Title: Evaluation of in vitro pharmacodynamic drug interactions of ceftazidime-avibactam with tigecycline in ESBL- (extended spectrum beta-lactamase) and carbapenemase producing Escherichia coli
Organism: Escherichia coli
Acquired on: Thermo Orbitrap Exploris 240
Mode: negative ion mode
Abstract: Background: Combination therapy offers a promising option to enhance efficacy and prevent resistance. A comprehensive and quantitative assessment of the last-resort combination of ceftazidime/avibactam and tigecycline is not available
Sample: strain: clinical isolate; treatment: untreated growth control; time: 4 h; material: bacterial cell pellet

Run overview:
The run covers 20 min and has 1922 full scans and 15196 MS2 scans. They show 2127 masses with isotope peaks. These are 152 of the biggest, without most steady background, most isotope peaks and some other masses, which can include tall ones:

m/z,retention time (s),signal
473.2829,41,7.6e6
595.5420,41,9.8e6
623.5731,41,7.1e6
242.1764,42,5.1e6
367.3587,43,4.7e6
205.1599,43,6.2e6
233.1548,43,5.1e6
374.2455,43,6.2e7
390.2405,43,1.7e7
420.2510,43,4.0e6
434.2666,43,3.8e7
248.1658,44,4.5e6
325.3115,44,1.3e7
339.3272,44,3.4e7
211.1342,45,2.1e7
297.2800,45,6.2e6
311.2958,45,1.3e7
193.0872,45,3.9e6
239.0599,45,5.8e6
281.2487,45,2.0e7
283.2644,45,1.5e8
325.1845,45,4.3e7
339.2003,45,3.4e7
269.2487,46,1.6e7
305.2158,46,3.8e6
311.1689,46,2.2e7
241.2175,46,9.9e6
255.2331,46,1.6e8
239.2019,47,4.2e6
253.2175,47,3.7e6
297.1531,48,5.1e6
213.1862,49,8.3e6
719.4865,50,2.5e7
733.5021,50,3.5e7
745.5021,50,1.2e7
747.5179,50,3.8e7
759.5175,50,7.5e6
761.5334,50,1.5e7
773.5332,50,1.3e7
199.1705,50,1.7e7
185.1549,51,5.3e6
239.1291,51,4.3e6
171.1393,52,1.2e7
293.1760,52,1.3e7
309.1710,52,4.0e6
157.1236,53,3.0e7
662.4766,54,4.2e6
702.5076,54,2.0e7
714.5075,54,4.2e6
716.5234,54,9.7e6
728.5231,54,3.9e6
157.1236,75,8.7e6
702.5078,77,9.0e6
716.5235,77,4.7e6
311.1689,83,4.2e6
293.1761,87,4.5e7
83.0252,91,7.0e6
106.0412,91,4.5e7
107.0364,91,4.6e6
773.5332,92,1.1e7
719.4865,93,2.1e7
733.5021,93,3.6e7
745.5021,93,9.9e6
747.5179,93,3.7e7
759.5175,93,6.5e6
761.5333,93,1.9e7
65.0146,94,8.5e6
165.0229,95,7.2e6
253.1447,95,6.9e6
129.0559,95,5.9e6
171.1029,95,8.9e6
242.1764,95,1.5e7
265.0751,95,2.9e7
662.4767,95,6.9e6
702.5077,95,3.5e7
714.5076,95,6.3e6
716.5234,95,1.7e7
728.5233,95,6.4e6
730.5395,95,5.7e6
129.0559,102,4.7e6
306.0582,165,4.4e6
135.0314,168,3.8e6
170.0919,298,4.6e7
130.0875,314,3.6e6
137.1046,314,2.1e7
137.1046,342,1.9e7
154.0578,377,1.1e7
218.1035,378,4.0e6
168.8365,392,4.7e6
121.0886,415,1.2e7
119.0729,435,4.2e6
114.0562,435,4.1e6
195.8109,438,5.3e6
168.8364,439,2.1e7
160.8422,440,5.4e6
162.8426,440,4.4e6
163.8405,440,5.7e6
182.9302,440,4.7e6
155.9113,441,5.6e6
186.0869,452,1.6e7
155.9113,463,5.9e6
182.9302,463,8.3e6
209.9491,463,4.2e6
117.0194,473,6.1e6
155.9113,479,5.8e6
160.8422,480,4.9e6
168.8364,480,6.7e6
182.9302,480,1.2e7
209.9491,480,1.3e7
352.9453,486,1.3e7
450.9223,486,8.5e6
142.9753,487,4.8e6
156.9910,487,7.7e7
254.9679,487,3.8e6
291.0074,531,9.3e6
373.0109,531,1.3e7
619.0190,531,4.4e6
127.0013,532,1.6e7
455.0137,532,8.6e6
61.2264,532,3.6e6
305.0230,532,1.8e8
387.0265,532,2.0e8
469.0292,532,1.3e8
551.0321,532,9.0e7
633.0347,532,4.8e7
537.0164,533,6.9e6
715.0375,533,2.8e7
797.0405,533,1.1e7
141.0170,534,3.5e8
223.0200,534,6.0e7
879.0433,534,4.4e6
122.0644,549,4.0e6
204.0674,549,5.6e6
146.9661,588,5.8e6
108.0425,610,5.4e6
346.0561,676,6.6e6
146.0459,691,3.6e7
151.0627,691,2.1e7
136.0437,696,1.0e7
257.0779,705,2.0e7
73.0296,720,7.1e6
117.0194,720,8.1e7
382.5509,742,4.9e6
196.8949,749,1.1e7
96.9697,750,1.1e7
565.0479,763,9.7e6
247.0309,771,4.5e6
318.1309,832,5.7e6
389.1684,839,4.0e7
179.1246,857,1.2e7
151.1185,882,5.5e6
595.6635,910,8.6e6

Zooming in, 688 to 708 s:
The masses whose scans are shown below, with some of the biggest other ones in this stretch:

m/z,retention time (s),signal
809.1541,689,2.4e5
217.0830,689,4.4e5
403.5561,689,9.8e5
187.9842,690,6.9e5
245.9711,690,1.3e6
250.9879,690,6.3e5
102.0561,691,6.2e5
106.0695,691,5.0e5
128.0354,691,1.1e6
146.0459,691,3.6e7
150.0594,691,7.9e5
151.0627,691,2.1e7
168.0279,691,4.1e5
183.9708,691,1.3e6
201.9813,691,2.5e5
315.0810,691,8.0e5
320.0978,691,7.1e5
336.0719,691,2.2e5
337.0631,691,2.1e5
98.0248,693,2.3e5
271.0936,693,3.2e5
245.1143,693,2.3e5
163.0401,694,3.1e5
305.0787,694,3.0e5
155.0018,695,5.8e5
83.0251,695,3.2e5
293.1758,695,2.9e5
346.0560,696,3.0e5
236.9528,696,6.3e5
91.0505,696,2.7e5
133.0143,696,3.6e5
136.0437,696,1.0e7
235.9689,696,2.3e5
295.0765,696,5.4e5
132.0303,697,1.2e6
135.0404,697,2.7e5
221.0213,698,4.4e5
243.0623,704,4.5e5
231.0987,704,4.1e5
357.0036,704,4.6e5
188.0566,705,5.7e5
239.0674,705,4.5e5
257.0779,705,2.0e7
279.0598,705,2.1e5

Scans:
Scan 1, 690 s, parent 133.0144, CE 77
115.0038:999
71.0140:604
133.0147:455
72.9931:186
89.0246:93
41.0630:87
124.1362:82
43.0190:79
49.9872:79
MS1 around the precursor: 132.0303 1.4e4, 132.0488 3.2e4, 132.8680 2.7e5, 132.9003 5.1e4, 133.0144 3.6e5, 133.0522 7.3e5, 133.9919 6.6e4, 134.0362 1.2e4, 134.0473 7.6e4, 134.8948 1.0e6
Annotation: Losses: H2O (water) to 115.0038, CO2 (carbon dioxide) to 89.0246, C2H4O2 (acetic acid) to 72.9931. Malic acid, C4H6O5, [M-H]-, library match (level 2). SMILES O=C(O)C(O)CC(=O)O

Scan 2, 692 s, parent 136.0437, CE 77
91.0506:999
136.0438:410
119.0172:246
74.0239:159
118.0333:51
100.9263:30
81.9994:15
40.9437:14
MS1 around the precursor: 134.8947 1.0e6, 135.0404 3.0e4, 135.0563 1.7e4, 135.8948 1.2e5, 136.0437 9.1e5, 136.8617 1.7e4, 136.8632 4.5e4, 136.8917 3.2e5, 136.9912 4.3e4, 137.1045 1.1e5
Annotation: Losses from the precursor: NH3 to 119.0172. Ion formula probably C4H10NO2S-.

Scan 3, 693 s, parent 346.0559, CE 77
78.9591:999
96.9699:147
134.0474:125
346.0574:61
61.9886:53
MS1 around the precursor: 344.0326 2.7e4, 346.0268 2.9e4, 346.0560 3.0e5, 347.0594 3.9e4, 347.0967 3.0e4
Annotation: [M-H]- of C10H14N5O7P, probably adenosine 5'-monophosphate, Nc1ncnc2c1ncn2C1OC(COP(=O)(O)O)C(O)C1O. Class: Purine nucleotides.
Possible structures for C10H14N5O7P [M-H]- (probability):
  adenosine 5'-monophosphate, Nc1ncnc2c1ncn2C1OC(COP(=O)(O)O)C(O)C1O 85%
  something else 15%

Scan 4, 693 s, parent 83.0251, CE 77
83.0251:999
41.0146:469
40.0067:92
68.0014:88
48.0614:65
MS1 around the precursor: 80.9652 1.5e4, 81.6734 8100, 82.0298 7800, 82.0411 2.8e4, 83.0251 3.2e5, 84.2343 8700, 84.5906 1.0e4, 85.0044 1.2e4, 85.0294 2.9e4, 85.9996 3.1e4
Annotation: Ion C3H3N2O-, likely [M-H]- of C3H4N2O; structure open.
Possible structures for C3H4N2O [M-H]- (probability):
  N-cyanoacetamide, CC(=O)NC#N 43%
  something else 57%

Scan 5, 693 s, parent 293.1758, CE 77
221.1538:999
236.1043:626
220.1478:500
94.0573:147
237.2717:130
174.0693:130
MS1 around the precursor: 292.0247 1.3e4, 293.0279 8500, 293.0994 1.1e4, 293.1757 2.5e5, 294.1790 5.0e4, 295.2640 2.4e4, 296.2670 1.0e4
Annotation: The ion is C17H25O4-. A better scan would help confirm this.

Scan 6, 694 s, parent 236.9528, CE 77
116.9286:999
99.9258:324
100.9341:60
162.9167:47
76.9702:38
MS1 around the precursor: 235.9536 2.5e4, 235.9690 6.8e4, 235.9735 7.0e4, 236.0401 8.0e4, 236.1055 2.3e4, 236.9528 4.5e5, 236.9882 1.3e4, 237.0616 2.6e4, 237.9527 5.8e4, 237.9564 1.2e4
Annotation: Reads as inorganic or metal-containing ion. A better scan would help confirm this.

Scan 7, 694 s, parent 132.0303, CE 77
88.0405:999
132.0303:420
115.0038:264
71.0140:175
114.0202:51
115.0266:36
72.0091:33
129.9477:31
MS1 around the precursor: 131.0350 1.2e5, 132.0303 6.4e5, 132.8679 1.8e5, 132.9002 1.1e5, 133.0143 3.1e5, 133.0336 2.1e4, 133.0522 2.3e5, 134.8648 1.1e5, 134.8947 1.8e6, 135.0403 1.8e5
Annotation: Assigned product ions: 115.0038 C4H3O4-, 88.0405 C3H6NO2-. C4H7NO4, seen as [M-H]-; assigned to Aspartic acid, NC(CC(=O)O)C(=O)O. Class: Carboxylic acids and derivatives.
Possible structures for C4H7NO4 [M-H]- (probability):
  Aspartic acid, NC(CC(=O)O)C(=O)O 97%
  something else 3%

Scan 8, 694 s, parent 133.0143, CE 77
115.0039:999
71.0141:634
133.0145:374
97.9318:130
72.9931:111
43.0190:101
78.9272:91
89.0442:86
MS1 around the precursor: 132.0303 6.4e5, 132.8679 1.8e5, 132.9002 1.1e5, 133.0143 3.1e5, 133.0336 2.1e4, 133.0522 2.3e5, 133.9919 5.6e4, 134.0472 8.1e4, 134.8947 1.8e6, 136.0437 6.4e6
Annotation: Fragment formulas: 115.0039 C4H3O4-, 71.0141 C3H3O2-. The ion is C4H5O5-.

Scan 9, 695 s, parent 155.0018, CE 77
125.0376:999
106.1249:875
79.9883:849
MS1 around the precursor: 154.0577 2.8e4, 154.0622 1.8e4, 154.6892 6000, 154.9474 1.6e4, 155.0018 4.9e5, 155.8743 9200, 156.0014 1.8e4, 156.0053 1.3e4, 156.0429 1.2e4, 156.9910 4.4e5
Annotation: Ion formula probably C3H7O5S-. A better scan would help confirm this. Much of the strong signal is not assigned to this ion.

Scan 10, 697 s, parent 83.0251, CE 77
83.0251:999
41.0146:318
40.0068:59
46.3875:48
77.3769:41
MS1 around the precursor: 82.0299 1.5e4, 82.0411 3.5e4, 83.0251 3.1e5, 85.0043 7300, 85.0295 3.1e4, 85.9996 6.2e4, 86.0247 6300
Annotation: Losses from the precursor: C2H2O to 41.0146. Ion C3H3N2O-, likely [M-H]- of C3H4N2O; structure open.
Possible structures for C3H4N2O [M-H]- (probability):
  N-cyanoacetamide, CC(=O)NC#N 45%
  something else 55%

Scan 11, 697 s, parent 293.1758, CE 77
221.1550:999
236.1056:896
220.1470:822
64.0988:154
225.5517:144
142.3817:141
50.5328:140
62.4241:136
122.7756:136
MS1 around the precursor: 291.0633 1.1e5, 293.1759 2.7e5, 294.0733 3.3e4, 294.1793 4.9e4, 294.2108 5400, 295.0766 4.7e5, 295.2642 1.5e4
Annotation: Ion C17H25O4-, likely [M-H]- of C17H26O4; structure open.
Possible structures for C17H26O4 [M-H]- (probability):
  CC(C)(C)C1=CC(O)(CCC(=O)O)C=C(C(C)(C)C)C1=O 36%
  CCOC(=O)C1=CC(O)(C(C)(C)C)C(=O)C(C(C)(C)C)=C1 4%
  (3,5-ditert-butyl-4-hydroxyphenyl) 3-hydroxypropanoate, CC(C)(C)c1cc(OC(=O)CCO)cc(C(C)(C)C)c1O 4%
  something else 56%

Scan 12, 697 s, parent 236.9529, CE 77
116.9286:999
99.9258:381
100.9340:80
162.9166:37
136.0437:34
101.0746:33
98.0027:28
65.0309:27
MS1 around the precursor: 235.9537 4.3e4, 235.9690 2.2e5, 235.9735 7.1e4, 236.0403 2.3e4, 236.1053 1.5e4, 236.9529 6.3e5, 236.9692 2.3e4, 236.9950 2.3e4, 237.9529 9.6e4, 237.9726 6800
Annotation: Reads as inorganic or metal-containing ion. A better scan would help confirm this.

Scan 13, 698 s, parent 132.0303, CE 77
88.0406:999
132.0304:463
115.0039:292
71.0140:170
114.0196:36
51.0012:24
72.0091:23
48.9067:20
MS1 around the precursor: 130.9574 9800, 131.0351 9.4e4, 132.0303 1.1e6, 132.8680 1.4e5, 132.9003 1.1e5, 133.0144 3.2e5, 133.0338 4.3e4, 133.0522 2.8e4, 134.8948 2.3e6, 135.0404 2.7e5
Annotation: C4H7NO4, seen as [M-H]-; assigned to Aspartic acid, NC(CC(=O)O)C(=O)O. Class: Carboxylic acids and derivatives.
Possible structures for C4H7NO4 [M-H]- (probability):
  Aspartic acid, NC(CC(=O)O)C(=O)O 97%
  something else 3%

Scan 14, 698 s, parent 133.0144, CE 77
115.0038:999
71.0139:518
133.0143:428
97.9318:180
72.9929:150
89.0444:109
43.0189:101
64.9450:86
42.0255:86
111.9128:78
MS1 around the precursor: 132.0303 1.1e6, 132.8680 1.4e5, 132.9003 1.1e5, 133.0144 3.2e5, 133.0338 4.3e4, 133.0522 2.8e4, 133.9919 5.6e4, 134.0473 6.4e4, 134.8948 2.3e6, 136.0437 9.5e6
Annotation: Fragment formulas: 115.0038 C4H3O4-, 72.9929 C2HO3-, 71.0139 C3H3O2-, 43.0189 C2H3O-. The ion is C4H5O5-.

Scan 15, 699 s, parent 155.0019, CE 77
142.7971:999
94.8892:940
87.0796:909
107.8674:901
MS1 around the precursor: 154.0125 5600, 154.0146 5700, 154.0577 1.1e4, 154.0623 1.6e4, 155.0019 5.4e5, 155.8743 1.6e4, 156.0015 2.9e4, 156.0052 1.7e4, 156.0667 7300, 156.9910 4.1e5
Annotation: Ion formula probably C3H7O5S-. A better scan would help confirm this. Much of the strong signal is not assigned to this ion.

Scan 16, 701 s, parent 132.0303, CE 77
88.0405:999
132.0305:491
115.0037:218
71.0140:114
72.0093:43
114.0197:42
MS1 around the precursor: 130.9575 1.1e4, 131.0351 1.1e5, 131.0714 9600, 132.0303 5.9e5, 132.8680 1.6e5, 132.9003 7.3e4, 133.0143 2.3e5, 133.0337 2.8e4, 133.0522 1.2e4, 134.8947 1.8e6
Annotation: Fragment formulas: 115.0037 C4H3O4-, 88.0405 C3H6NO2-. C4H7NO4, seen as [M-H]-; assigned to Aspartic acid, NC(CC(=O)O)C(=O)O. Class: Carboxylic acids and derivatives.
Possible structures for C4H7NO4 [M-H]- (probability):
  Aspartic acid, NC(CC(=O)O)C(=O)O 97%
  something else 3%

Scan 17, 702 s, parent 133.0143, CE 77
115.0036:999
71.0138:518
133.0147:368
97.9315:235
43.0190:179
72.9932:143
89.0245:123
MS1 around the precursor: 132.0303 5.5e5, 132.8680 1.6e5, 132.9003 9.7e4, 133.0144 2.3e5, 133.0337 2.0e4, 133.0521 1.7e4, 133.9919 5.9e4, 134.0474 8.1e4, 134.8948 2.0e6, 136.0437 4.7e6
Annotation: Assigned ions: 115.0036 C4H3O4-, 72.9932 C2HO3-, 71.0138 C3H3O2-, 43.0190 C2H3O-. [M-H]- of Malic acid (C4H6O5); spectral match. O=C(O)CC(O)C(=O)O

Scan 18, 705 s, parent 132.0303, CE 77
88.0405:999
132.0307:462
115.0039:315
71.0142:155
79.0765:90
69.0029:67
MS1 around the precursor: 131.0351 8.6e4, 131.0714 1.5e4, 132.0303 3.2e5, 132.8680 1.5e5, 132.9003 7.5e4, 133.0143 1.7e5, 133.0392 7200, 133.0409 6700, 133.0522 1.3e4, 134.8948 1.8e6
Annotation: Fragment formulas: 115.0039 C4H3O4-, 88.0405 C3H6NO2-, 71.0142 C3H3O2-. C4H7NO4, seen as [M-H]-; assigned to Aspartic acid, NC(CC(=O)O)C(=O)O. Class: Carboxylic acids and derivatives.
Possible structures for C4H7NO4 [M-H]- (probability):
  Aspartic acid, NC(CC(=O)O)C(=O)O 97%
  something else 3%

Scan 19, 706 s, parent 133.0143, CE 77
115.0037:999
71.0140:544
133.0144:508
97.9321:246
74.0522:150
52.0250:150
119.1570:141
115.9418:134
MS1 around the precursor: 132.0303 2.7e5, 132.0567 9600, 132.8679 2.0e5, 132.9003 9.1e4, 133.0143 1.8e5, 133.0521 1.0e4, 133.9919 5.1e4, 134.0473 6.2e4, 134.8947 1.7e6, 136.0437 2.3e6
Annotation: The ion is C4H5O5-.

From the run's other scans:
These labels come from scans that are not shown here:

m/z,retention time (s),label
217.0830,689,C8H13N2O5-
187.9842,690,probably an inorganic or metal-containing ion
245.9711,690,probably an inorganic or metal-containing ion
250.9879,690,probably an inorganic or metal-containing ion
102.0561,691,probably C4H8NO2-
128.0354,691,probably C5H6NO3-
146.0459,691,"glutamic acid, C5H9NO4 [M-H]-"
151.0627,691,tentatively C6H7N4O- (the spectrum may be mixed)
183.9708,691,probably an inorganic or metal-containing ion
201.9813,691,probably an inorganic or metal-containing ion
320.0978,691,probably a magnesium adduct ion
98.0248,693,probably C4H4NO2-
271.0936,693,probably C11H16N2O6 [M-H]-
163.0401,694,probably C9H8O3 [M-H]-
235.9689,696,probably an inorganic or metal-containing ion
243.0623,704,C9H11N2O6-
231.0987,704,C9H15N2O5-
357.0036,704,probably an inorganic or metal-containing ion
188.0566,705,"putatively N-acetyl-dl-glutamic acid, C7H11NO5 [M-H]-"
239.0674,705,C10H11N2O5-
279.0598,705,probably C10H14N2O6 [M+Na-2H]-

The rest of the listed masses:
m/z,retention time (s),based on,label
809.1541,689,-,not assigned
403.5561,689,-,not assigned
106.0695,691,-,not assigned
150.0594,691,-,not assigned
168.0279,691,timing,probably [M+Na-2H]- of the molecule that gives 146.0459 (glutamic acid)
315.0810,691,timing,probably [2M+Na-2H]- of the molecule that gives 146.0459 (glutamic acid)
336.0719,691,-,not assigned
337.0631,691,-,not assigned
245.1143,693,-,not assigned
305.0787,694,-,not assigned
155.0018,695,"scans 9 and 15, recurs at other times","tentatively C3H7O5S- (the spectrum may be mixed) (perhaps background, or a peak's tail)"
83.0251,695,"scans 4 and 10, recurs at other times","probably C3H4N2O [M-H]- (perhaps background, or a peak's tail)"
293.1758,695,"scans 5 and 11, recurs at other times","probably C17H26O4 [M-H]- (perhaps background, or a peak's tail)"
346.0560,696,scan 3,"likely adenosine 5'-monophosphate, C10H14N5O7P [M-H]-"
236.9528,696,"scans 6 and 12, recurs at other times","probably an inorganic or metal-containing ion (perhaps background, or a peak's tail)"
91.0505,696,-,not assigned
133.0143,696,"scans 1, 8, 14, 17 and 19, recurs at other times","putatively Malic acid, C4H6O5 [M-H]- (perhaps background, or a peak's tail)"
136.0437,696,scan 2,tentatively C4H10NO2S-
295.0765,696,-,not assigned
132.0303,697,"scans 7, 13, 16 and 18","Aspartic acid, C4H7NO4 [M-H]-"
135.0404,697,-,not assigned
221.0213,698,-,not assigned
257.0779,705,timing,probably [M-H]- of the molecule that gives 279.0598 (C10H14N2O6)

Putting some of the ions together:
- At 691 s, 3 masses probably come from one molecule, glutamic acid (C5H9NO4): 146.0459 [M-H]-, 168.0279 [M+Na-2H]- and 315.0810 [2M+Na-2H]-.
- At 705 s, 2 masses probably come from one molecule, C10H14N2O6: 279.0598 [M+Na-2H]- and 257.0779 [M-H]-.